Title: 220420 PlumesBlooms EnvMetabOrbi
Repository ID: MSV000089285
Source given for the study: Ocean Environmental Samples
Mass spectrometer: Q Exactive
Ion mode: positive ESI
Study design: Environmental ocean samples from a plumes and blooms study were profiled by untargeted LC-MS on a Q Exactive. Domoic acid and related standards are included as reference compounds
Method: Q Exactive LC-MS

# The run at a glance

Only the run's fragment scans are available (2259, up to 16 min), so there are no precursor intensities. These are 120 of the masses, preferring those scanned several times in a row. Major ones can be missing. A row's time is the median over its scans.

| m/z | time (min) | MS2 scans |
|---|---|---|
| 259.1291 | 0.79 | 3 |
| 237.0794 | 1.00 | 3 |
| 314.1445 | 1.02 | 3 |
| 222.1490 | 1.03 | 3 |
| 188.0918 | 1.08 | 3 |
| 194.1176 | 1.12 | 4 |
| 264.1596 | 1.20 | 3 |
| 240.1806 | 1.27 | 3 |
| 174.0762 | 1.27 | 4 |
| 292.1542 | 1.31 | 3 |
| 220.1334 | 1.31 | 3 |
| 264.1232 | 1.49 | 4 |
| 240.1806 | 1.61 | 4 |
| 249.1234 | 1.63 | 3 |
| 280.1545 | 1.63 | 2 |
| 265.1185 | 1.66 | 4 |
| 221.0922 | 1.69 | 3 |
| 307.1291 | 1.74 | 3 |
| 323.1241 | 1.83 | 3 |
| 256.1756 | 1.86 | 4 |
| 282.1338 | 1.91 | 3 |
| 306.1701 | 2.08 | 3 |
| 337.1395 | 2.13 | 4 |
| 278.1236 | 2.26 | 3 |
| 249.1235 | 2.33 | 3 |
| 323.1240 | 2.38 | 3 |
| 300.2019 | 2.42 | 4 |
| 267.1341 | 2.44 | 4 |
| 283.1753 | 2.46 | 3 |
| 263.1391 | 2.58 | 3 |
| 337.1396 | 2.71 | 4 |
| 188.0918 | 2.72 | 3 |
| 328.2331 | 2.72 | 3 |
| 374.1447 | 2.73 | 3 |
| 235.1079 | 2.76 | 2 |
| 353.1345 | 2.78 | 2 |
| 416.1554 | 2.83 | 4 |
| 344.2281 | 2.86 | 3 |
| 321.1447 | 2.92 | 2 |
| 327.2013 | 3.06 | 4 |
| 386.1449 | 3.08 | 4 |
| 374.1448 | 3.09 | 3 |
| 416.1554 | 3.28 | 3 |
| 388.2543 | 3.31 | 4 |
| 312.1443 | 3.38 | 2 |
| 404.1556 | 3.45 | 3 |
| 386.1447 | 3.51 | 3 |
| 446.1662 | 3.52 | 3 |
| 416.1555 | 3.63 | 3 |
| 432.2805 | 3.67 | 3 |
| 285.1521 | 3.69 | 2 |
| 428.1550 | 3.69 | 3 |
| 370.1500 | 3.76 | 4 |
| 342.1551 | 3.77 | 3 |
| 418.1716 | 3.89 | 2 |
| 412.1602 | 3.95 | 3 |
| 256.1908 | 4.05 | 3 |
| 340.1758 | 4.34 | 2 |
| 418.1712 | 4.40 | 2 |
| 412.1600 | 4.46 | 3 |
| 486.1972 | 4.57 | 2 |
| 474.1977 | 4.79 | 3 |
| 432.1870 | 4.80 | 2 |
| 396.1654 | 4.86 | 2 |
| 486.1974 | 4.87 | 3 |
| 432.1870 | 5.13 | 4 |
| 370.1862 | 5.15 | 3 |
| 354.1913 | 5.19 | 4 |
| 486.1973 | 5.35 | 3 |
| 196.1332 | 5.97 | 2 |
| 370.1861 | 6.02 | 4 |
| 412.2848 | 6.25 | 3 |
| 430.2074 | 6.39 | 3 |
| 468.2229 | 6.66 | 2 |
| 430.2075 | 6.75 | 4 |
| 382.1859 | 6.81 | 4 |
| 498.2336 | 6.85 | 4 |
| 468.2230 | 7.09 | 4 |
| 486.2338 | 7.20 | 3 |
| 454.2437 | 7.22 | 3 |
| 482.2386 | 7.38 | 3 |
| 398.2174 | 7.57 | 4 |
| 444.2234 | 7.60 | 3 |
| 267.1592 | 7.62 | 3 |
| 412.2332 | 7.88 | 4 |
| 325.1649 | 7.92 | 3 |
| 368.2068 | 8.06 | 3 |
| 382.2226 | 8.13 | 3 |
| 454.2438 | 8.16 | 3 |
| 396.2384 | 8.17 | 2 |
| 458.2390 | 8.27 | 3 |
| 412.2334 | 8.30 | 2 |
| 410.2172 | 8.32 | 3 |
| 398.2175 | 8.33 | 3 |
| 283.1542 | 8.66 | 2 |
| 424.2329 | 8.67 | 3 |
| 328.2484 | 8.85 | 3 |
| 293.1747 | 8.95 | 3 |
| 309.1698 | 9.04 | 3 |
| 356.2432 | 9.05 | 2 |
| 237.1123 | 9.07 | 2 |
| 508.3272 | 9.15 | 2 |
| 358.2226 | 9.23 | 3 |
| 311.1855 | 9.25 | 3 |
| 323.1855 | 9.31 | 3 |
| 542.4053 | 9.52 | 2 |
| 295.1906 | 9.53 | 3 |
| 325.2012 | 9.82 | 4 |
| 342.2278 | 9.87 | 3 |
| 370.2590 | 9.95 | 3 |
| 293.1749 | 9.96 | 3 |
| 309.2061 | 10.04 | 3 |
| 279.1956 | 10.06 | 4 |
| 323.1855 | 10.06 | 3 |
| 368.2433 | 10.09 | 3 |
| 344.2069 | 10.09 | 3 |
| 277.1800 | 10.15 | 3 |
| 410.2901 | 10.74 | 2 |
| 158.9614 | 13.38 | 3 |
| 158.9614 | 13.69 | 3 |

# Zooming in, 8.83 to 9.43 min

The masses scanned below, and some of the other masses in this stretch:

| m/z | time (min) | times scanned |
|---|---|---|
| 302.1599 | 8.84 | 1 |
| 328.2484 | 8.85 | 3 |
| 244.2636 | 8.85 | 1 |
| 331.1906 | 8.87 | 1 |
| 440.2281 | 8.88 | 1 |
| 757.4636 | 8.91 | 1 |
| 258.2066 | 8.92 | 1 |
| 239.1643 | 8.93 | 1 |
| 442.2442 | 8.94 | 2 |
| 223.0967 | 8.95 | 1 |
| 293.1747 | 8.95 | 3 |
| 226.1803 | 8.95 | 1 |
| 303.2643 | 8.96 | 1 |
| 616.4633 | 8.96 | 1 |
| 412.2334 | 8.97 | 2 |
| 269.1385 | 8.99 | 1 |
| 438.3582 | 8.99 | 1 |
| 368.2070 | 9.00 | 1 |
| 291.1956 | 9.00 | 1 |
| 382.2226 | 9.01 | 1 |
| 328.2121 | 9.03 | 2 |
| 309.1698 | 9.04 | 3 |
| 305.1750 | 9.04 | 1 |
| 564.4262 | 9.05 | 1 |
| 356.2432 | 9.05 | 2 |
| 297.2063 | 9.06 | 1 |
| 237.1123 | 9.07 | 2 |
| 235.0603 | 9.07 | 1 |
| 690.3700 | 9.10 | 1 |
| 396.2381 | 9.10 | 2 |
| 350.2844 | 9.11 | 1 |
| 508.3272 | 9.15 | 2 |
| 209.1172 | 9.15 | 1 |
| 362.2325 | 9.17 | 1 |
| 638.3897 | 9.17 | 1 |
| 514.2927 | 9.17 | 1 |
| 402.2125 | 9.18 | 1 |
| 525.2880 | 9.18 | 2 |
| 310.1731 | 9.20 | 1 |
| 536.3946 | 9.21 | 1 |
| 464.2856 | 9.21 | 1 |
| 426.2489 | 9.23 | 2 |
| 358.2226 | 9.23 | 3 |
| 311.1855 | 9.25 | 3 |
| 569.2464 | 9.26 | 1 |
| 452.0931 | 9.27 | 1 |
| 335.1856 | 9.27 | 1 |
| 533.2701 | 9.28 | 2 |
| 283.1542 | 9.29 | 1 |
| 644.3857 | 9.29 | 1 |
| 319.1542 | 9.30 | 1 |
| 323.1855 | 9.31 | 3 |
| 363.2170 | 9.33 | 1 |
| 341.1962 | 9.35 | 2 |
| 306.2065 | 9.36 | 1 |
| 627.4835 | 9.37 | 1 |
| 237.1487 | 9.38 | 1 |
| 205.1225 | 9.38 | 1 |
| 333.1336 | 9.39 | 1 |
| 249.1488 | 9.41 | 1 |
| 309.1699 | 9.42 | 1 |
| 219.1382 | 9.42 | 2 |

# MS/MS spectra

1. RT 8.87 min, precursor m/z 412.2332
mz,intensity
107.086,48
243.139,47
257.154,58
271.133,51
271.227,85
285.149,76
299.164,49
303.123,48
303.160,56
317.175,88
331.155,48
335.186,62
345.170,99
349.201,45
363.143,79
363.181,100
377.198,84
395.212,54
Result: Ion C21H34NO7+, likely [M+NH4]+ of C21H30O7; structure open.
Peaks:
  107.086 C8H11+
  271.227 C16H31O3+
  285.149 C18H21O3+
  299.164 C19H23O3+
  303.160 C18H23O4+
  317.175 C19H25O4+
  331.155 C19H23O5+
  335.186 C19H27O5+ loss of C2H7NO2
  345.170 C20H25O5+
  349.201 C20H29O5+ loss of CH5NO2
  363.181 C20H27O6+

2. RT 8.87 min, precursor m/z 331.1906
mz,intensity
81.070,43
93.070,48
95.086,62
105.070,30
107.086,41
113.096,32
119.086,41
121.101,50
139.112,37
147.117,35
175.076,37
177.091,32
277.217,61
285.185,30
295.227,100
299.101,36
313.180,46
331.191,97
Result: Composition C20H27O4+; not identified further.
Peaks:
  81.070 C6H9+
  93.070 C7H9+
  95.086 C7H11+
  105.070 C8H9+
  107.086 C8H11+
  113.096 C7H13O+
  119.086 C9H11+
  121.101 C9H13+
  139.112 C9H15O+
  147.117 C11H15+
  175.076 C11H11O2+
  177.091 C11H13O2+
  285.185 C19H25O2+ loss of CH2O2
  313.180 C20H25O3+ loss of H2O
  331.191 precursor

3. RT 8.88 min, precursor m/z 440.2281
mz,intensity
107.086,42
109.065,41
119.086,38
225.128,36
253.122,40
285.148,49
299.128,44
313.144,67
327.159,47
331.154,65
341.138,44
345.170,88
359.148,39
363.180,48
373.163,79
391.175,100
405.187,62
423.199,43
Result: Ion C22H34NO8+, likely [M+NH4]+ of C22H30O8; structure open.
Peaks:
  107.086 C8H11+
  109.065 C7H9O+
  119.086 C9H11+
  225.128 C16H17O+
  313.144 C19H21O4+
  327.159 C20H23O4+
  331.154 C19H23O5+
  341.138 C20H21O5+
  345.170 C20H25O5+
  363.180 C20H27O6+ loss of C2H7NO2
  391.175 C21H27O7+

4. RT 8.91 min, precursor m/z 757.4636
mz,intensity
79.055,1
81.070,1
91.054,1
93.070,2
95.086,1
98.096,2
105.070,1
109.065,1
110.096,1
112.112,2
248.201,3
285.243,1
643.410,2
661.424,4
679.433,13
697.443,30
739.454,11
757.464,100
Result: Ion C42H65N2O10+, likely [M+H]+ of C42H64N2O10; structure open.
Candidates for C42H64N2O10 [M+H]+, with the chance of each:
  CNCCNCC1(O)C2OC(=O)C=C2C2C(CC3(O)C2(C)CCC2C3(O)CC3CC(C(C)C4CCCC4)CCC4C(O)CCC2(C=O)C34OC(C)=O)C1O (in silico) 5%
  CNCCNCC1(O)C2OC(=O)C=C2C2C(CC3(OC(C)=O)C2(C)CCC2C3(O)CC3CC(C(C)C4CCCC4)CCC4C(O)CCC2(C=O)C34O)C1O (in silico) 3%
  CNCCNCC1(O)C2OC(=O)C=C2C2C(CC3(O)C2(C)CCC2C3(O)CC3CC(C(C)C4CCCC4)CCC4C(OC(C)=O)CCC2(C=O)C34O)C1O (in silico) 3%
  not listed 89%
Peaks:
  81.070 C6H9+
  93.070 C7H9+
  98.096 C6H12N+
  112.112 C7H14N+
  248.201 C16H26NO+
  643.410 C40H55N2O5+
  679.433 C40H59N2O7+ loss of C2H6O3
  697.443 C40H61N2O8+ loss of C2H4O2
  739.454 C42H63N2O9+ loss of H2O
  757.464 precursor

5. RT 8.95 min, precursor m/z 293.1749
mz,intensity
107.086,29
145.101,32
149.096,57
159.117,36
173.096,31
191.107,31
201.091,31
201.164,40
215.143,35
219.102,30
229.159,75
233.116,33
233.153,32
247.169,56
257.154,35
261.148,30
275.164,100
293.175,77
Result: Composition C17H25O4+; not identified further.
Peaks:
  107.086 C8H11+
  145.101 C11H13+
  149.096 C10H13O+
  159.117 C12H15+
  173.096 C12H13O+
  191.107 C12H15O2+
  201.164 C15H21+ loss of C2H4O4
  215.143 C15H19O+ loss of C2H6O3
  219.102 C13H15O3+ loss of C4H10O
  229.159 C16H21O+ loss of CH2O2 + H2O
  233.153 C15H21O2+ loss of C2H4O2
  247.169 C16H23O2+ loss of CH2O2
  257.154 C17H21O2+ loss of 2 H2O
  261.148 C16H21O3+ loss of CH4O
  275.164 C17H23O3+ loss of H2O
  293.175 precursor

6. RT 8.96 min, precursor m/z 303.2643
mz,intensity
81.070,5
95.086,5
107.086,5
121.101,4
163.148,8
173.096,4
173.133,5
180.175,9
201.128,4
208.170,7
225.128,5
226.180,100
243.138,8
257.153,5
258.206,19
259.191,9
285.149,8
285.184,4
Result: Best ion formula, uncertain: C16H35N2O3+.
Peaks:
  81.070 C6H9+
  95.086 C7H11+
  107.086 C8H11+
  121.101 C9H13+
  163.148 C12H19+
  208.170 C13H22NO+
  226.180 C13H24NO2+
  258.206 C14H28NO3+ loss of C2H7N

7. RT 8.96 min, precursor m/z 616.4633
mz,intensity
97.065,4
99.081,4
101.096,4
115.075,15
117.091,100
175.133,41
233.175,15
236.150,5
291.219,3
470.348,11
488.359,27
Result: [M+NH4]+ of C30H62O11; probably PPG (10), CC(O)COC(C)COC(C)COC(C)COC(C)COC(C)COC(C)COC(C)COC(C)COC(C)CO or a near isomer.
Candidates for C30H62O11 [M+NH4]+, with the chance of each:
  PPG (10), CC(O)COC(C)COC(C)COC(C)COC(C)COC(C)COC(C)COC(C)COC(C)COC(C)CO 38%
  not listed 62%
Peaks:
  97.065 C6H9O+
  99.081 C6H11O+
  115.075 C6H11O2+
  117.091 C6H13O2+
  175.133 C9H19O3+
  233.175 C12H25O4+
  236.150 C10H22NO5+

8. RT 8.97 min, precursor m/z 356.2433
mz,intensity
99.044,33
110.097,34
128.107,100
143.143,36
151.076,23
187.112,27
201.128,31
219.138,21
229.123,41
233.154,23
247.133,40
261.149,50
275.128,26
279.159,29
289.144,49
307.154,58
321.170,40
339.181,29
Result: Best ion formula, uncertain: C19H34NO5+.
Peaks:
  99.044 C5H7O2+
  143.143 C9H19O+
  151.076 C9H11O2+
  187.112 C13H15O+
  261.149 C16H21O3+
  279.159 C16H23O4+

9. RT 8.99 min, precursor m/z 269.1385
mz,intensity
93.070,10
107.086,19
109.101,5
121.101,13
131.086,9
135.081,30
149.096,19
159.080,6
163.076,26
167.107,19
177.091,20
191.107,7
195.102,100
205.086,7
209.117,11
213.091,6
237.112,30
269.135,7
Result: Ion C14H21O5+, likely [M+H]+ of C14H20O5; structure open.
Peaks:
  93.070 C7H9+
  107.086 C8H11+
  109.101 C8H13+
  121.101 C9H13+
  131.086 C10H11+
  135.081 C9H11O+
  149.096 C10H13O+
  159.080 C11H11O+
  163.076 C10H11O2+
  167.107 C10H15O2+
  177.091 C11H13O2+ loss of C3H8O3
  191.107 C12H15O2+ loss of C2H6O3
  195.102 C11H15O3+ loss of C3H6O2
  205.086 C12H13O3+
  209.117 C12H17O3+ loss of C2H4O2
  237.112 C13H17O4+ loss of CH4O

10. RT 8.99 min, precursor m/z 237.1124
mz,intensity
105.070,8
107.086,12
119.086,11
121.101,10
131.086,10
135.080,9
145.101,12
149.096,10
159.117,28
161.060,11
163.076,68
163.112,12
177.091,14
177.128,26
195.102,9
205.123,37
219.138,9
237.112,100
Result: Composition C13H17O4+; not identified further. May be an in-source fragment.
Peaks:
  105.070 C8H9+
  107.086 C8H11+
  119.086 C9H11+
  121.101 C9H13+
  131.086 C10H11+
  135.080 C9H11O+
  145.101 C11H13+ loss of C2H4O4
  149.096 C10H13O+ loss of C3H4O3
  159.117 C12H15+ loss of CH2O4
  161.060 C10H9O2+ loss of C3H8O2
  163.076 C10H11O2+ loss of C3H6O2
  163.112 C11H15O+ loss of C2H2O3
  177.091 C11H13O2+ loss of C2H4O2
  195.102 C11H15O3+ loss of C2H2O
  237.112 precursor

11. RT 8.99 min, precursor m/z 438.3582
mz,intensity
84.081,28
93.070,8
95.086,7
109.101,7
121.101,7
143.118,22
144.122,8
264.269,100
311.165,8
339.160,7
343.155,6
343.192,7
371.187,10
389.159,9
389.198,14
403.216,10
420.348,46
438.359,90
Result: Composition C26H48NO4+; not identified further. This scan alone may not settle the call.
Peaks:
  84.081 C5H10N+
  93.070 C7H9+
  95.086 C7H11+
  109.101 C8H13+
  121.101 C9H13+
  264.269 C18H34N+
  420.348 C26H46NO3+ loss of H2O
  438.359 precursor

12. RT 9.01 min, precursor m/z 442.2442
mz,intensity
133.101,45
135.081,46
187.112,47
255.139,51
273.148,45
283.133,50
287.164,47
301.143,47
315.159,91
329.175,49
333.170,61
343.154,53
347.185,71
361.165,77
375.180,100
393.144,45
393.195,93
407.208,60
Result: Ion C22H36NO8+, likely [M+NH4]+ of C22H32O8; structure open.
Peaks:
  133.101 C10H13+
  135.081 C9H11O+
  187.112 C13H15O+
  315.159 C19H23O4+
  329.175 C20H25O4+
  333.170 C19H25O5+
  343.154 C20H23O5+
  347.185 C20H27O5+
  361.165 C20H25O6+
  375.180 C21H27O6+
  407.208 C22H31O7+ loss of H2O + NH3

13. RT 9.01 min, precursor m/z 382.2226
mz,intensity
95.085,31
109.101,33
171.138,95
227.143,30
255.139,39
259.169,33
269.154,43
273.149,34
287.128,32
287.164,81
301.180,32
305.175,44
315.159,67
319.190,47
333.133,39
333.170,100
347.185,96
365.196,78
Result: Ion C20H32NO6+, likely [M+NH4]+ of C20H28O6; structure open.
Peaks:
  95.085 C7H11+
  109.101 C8H13+
  171.138 C10H19O2+
  255.139 C17H19O2+
  259.169 C17H23O2+
  269.154 C18H21O2+
  273.149 C17H21O3+
  287.128 C17H19O4+
  287.164 C18H23O3+
  301.180 C19H25O3+
  305.175 C18H25O4+ loss of C2H7NO2
  315.159 C19H23O4+
  319.190 C19H27O4+ loss of CH5NO2
  333.170 C19H25O5+
  347.185 C20H27O5+ loss of H2O + NH3
  365.196 C20H29O6+ loss of NH3

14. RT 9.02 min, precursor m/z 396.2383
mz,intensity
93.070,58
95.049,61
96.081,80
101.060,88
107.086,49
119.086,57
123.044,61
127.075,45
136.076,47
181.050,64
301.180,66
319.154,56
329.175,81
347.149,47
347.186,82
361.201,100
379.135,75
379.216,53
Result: Composition C21H34NO6+; not identified further.
Peaks:
  93.070 C7H9+
  95.049 C6H7O+
  101.060 C5H9O2+
  107.086 C8H11+
  119.086 C9H11+
  123.044 C7H7O2+
  127.075 C7H11O2+
  181.050 C9H9O4+
  301.180 C19H25O3+
  319.154 C18H23O5+
  329.175 C20H25O4+
  347.186 C20H27O5+
  361.201 C21H29O5+ loss of H2O + NH3

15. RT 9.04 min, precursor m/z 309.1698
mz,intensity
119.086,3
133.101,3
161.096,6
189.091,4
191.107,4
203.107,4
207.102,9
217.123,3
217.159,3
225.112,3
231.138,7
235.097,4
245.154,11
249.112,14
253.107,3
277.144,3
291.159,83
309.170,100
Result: Ion C17H25O5+, likely [M+H]+ of C17H24O5; structure open.
Peaks:
  133.101 C10H13+
  161.096 C11H13O+
  189.091 C12H13O2+
  191.107 C12H15O2+
  203.107 C13H15O2+
  207.102 C12H15O3+
  231.138 C15H19O2+ loss of C2H6O3
  235.097 C13H15O4+ loss of C4H10O
  245.154 C16H21O2+ loss of CH2O2 + H2O
  249.112 C14H17O4+ loss of C3H8O
  291.159 C17H23O4+ loss of H2O
  309.170 precursor

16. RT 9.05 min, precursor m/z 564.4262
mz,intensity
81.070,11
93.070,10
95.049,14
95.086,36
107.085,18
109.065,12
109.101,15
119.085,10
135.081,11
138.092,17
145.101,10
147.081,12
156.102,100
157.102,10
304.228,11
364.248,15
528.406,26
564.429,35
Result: Best ion formula, uncertain: C33H58NO6+.
Peaks:
  81.070 C6H9+
  93.070 C7H9+
  95.049 C6H7O+
  95.086 C7H11+
  107.085 C8H11+
  109.065 C7H9O+
  109.101 C8H13+
  119.085 C9H11+
  135.081 C9H11O+
  138.092 C8H12NO+
  145.101 C11H13+
  147.081 C10H11O+
  156.102 C8H14NO2+
  157.102 C12H13+
  304.228 C19H30NO2+
  364.248 C21H34NO4+
  528.406 C33H54NO4+ loss of 2 H2O
  564.429 precursor

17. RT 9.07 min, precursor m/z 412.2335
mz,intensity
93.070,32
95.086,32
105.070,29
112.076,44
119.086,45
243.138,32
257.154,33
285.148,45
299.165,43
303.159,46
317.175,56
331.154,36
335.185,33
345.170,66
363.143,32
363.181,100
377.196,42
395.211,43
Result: Composition C21H34NO7+; not identified further.
Peaks:
  93.070 C7H9+
  95.086 C7H11+
  105.070 C8H9+
  119.086 C9H11+
  285.148 C18H21O3+
  299.165 C19H23O3+
  303.159 C18H23O4+
  317.175 C19H25O4+
  331.154 C19H23O5+
  335.185 C19H27O5+ loss of C2H7NO2
  345.170 C20H25O5+
  363.181 C20H27O6+
  377.196 C21H29O6+ loss of H2O + NH3

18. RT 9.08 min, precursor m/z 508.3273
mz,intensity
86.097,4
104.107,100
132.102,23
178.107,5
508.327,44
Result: [M+H]+ of C28H45NO7; probably CCC=CCC=CCC=CCC=CCC=CCC(=O)OCC(O)COC(OCC[N+](C)(C)C)C(=O)[O-] or a near isomer.
Peaks:
  86.097 C5H12N+
  104.107 C5H14NO+
  132.102 C6H14NO2+
  178.107 C7H16NO4+
  508.327 precursor

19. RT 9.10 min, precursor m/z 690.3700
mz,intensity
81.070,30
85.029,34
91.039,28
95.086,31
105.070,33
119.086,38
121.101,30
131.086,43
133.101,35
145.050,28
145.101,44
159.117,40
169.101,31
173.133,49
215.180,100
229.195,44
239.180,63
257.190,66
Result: Best ion formula, uncertain: C33H56NO14+.
Peaks:
  81.070 C6H9+
  85.029 C4H5O2+
  91.039 C3H7O3+
  95.086 C7H11+
  105.070 C8H9+
  119.086 C9H11+
  121.101 C9H13+
  131.086 C10H11+
  133.101 C10H13+
  145.050 C6H9O4+
  145.101 C11H13+
  159.117 C12H15+
  169.101 C13H13+
  173.133 C13H17+
  215.180 C16H23+
  229.195 C17H25+
  239.180 C18H23+
  257.190 C18H25O+

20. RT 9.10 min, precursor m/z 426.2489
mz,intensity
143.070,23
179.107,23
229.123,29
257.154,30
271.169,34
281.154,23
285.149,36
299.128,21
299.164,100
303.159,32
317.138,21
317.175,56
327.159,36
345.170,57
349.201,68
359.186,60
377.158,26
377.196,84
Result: Ion C22H36NO7+, likely [M+NH4]+ of C22H32O7; structure open.
Peaks:
  143.070 C7H11O3+
  179.107 C11H15O2+
  229.123 C15H17O2+
  281.154 C19H21O2+
  299.164 C19H23O3+
  317.175 C19H25O4+
  327.159 C20H23O4+
  345.170 C20H25O5+
  349.201 C20H29O5+ loss of C2H7NO2
  359.186 C21H27O5+
  377.196 C21H29O6+

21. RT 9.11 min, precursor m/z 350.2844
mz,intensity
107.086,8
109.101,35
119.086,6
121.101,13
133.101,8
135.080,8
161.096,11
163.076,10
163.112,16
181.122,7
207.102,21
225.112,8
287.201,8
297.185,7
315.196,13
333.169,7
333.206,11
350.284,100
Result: By mass alone: 135.080 C9H11O+, 133.101 C10H13+, 121.101 C9H13+, 119.086 C9H11+, 109.101 C8H13+, 107.086 C8H11+. Formula: undetermined. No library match.

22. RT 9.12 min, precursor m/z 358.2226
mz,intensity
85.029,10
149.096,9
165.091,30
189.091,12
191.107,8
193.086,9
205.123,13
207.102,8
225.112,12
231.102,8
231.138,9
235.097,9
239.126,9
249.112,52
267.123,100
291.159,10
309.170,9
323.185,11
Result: Ion C18H32NO6+, likely [M+NH4]+ of C18H28O6; structure open. Some main peaks are unassigned, so the spectrum may be mixed.

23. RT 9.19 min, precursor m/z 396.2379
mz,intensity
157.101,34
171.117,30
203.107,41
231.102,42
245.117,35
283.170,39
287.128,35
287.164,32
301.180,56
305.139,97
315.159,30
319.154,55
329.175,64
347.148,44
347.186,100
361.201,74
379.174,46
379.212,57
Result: Ion C21H34NO6+, likely [M+NH4]+ of C21H30O6; structure open.
Peaks:
  157.101 C12H13+
  171.117 C13H15+
  203.107 C13H15O2+
  283.170 C19H23O2+
  287.164 C18H23O3+
  301.180 C19H25O3+
  315.159 C19H23O4+
  319.154 C18H23O5+
  329.175 C20H25O4+
  347.186 C20H27O5+
  361.201 C21H29O5+ loss of H2O + NH3
  379.212 C21H31O6+ loss of NH3

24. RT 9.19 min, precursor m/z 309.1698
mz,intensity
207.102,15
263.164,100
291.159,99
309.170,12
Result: Composition C17H25O5+; not identified further.
Peaks:
  207.102 C12H15O3+
  263.164 C16H23O3+ loss of CH2O2
  291.159 C17H23O4+ loss of H2O
  309.170 precursor

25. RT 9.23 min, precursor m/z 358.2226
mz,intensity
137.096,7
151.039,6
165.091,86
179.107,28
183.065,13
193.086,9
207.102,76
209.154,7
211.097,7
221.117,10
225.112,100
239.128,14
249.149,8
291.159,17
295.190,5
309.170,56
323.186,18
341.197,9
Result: Ion C18H32NO6+, likely [M+NH4]+ of C18H28O6; structure open.
Peaks:
  137.096 C9H13O+
  151.039 C8H7O3+
  165.091 C10H13O2+
  179.107 C11H15O2+
  183.065 C9H11O4+
  193.086 C11H13O3+
  209.154 C13H21O2+
  211.097 C11H15O4+
  225.112 C12H17O4+
  239.128 C13H19O4+
  249.149 C15H21O3+
  291.159 C17H23O4+
  295.190 C17H27O4+ loss of CH5NO2
  309.170 C17H25O5+
  323.186 C18H27O5+ loss of H2O + NH3
  341.197 C18H29O6+ loss of NH3

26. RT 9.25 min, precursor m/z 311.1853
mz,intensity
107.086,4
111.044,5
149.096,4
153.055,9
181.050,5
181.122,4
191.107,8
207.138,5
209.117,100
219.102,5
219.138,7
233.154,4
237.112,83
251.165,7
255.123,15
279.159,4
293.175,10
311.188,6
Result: Best ion formula, uncertain: C17H27O5+.
Peaks:
  111.044 C6H7O2+
  153.055 C8H9O3+
  181.050 C9H9O4+
  181.122 C11H17O2+
  191.107 C12H15O2+
  207.138 C13H19O2+
  209.117 C12H17O3+
  219.138 C14H19O2+ loss of C3H8O3
  237.112 C13H17O4+ loss of C4H10O
  251.165 C15H23O3+ loss of C2H4O2
  255.123 C13H19O5+ loss of C4H8
  279.159 C16H23O4+ loss of CH4O
  293.175 C17H25O4+ loss of H2O
  311.188 precursor

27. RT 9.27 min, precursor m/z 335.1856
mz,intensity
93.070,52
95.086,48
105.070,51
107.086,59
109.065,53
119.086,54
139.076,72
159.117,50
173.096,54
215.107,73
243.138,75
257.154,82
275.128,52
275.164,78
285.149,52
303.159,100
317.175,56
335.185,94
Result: Composition C19H27O5+; not identified further.
Peaks:
  93.070 C7H9+
  95.086 C7H11+
  105.070 C8H9+
  107.086 C8H11+
  109.065 C7H9O+
  119.086 C9H11+
  139.076 C8H11O2+
  159.117 C12H15+
  173.096 C12H13O+
  215.107 C14H15O2+
  243.138 C16H19O2+ loss of C3H8O3
  257.154 C17H21O2+ loss of C2H6O3
  275.128 C16H19O4+ loss of C3H8O
  275.164 C17H23O3+ loss of C2H4O2
  285.149 C18H21O3+
  303.159 C18H23O4+ loss of CH4O
  317.175 C19H25O4+ loss of H2O
  335.185 precursor

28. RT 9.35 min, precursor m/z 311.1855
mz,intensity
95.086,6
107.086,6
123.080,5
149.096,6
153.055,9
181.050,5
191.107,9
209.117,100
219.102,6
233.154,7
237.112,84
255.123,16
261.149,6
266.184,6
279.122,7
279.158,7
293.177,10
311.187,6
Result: Best ion formula, uncertain: C17H27O5+.
Peaks:
  95.086 C7H11+
  107.086 C8H11+
  123.080 C8H11O+
  149.096 C10H13O+
  153.055 C8H9O3+
  181.050 C9H9O4+
  191.107 C12H15O2+
  209.117 C12H17O3+
  233.154 C15H21O2+ loss of C2H6O3
  237.112 C13H17O4+ loss of C4H10O
  255.123 C13H19O5+ loss of C4H8
  261.149 C16H21O3+
  311.187 precursor

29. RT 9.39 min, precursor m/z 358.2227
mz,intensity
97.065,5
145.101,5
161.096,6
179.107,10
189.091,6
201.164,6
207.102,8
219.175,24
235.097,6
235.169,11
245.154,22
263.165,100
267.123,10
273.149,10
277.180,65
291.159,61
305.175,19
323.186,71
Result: Ion C18H32NO6+, likely [M+NH4]+ of C18H28O6; structure open.
Peaks:
  97.065 C6H9O+
  145.101 C11H13+
  161.096 C11H13O+
  179.107 C11H15O2+
  189.091 C12H13O2+
  201.164 C15H21+
  219.175 C15H23O+
  235.169 C15H23O2+
  245.154 C16H21O2+
  263.165 C16H23O3+
  273.149 C17H21O3+
  277.180 C17H25O3+
  291.159 C17H23O4+
  305.175 C18H25O4+ loss of 2 H2O + NH3
  323.186 C18H27O5+ loss of H2O + NH3

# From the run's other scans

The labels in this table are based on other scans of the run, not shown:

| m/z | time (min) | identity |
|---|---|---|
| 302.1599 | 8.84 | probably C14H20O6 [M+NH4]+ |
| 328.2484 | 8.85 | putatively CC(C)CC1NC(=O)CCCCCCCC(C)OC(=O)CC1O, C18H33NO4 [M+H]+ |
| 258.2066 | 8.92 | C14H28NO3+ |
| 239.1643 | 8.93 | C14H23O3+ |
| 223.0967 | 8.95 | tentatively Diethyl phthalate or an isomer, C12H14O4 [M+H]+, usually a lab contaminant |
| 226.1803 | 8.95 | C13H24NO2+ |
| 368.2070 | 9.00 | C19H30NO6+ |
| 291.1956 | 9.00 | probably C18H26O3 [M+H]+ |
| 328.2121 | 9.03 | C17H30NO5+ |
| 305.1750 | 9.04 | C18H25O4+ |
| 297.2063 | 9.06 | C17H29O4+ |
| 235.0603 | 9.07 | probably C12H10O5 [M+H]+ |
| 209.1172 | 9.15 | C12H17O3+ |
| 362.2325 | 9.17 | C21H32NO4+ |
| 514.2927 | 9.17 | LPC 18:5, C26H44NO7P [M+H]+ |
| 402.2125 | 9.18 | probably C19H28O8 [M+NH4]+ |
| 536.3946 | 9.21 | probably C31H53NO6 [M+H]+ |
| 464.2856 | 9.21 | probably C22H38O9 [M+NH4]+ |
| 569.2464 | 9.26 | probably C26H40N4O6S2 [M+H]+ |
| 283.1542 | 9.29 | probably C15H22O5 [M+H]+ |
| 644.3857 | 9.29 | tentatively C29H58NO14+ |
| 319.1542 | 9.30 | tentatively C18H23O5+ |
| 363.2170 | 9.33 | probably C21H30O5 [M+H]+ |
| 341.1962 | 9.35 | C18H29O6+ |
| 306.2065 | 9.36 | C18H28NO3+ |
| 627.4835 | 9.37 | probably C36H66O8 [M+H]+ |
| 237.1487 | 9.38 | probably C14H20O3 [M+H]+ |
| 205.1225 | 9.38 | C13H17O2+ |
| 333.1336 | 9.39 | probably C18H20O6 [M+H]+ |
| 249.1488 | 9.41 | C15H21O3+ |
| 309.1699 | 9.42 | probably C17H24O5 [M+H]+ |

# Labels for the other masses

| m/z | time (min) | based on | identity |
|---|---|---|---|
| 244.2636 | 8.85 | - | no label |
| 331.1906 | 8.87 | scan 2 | C20H27O4+ |
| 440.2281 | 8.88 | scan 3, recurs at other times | probably C22H30O8 [M+NH4]+ (perhaps background, or a peak's tail) |
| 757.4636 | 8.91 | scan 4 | probably C42H64N2O10 [M+H]+ |
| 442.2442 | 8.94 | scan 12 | probably C22H32O8 [M+NH4]+ |
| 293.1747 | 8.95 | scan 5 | C17H25O4+ |
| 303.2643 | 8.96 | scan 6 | tentatively C16H35N2O3+ |
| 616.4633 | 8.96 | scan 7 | likely PPG (10) or an isomer, C30H62O11 [M+NH4]+, usually a lab contaminant |
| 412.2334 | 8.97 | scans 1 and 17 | probably C21H30O7 [M+NH4]+ |
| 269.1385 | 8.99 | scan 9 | probably C14H20O5 [M+H]+ |
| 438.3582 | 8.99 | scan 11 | probably C26H48NO4+ |
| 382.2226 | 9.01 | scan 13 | probably C20H28O6 [M+NH4]+ |
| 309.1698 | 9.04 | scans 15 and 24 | probably C17H24O5 [M+H]+ |
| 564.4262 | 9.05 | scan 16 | tentatively C33H58NO6+ |
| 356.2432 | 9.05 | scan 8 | tentatively C19H34NO5+ |
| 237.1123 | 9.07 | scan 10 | C13H17O4+ |
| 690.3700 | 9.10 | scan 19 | tentatively C33H56NO14+ |
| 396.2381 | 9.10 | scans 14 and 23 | probably C21H30O6 [M+NH4]+ |
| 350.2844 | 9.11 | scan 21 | no label |
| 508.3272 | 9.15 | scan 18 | likely CCC=CCC=CCC=CCC=CCC=CCC(=O)OCC(O)COC(OCC[N+](C)(C)C)C(=O)[O-] or an isomer, C28H45NO7 [M+H]+ |
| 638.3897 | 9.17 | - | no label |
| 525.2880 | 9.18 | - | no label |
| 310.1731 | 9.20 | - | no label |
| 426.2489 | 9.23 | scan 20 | probably C22H32O7 [M+NH4]+ |
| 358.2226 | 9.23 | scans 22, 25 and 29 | probably C18H28O6 [M+NH4]+ (the spectrum may be mixed) |
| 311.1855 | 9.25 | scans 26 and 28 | tentatively C17H27O5+ |
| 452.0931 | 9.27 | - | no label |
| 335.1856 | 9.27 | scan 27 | C19H27O5+ |
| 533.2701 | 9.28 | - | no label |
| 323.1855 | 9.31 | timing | probably [M+H-H2O]+ of the molecule that gives 358.2226 (C18H28O6) |
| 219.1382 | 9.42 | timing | probably [M+H-H2O]+ of the molecule that gives 237.1487 (C14H20O3) |

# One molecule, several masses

- At 9.23 min, 2 masses probably come from one molecule, C18H28O6: 358.2226 [M+NH4]+ and 323.1855 [M+H-H2O]+.
- At 9.38 min, 2 masses probably come from one molecule, C14H20O3: 237.1487 [M+H]+ and 219.1382 [M+H-H2O]+.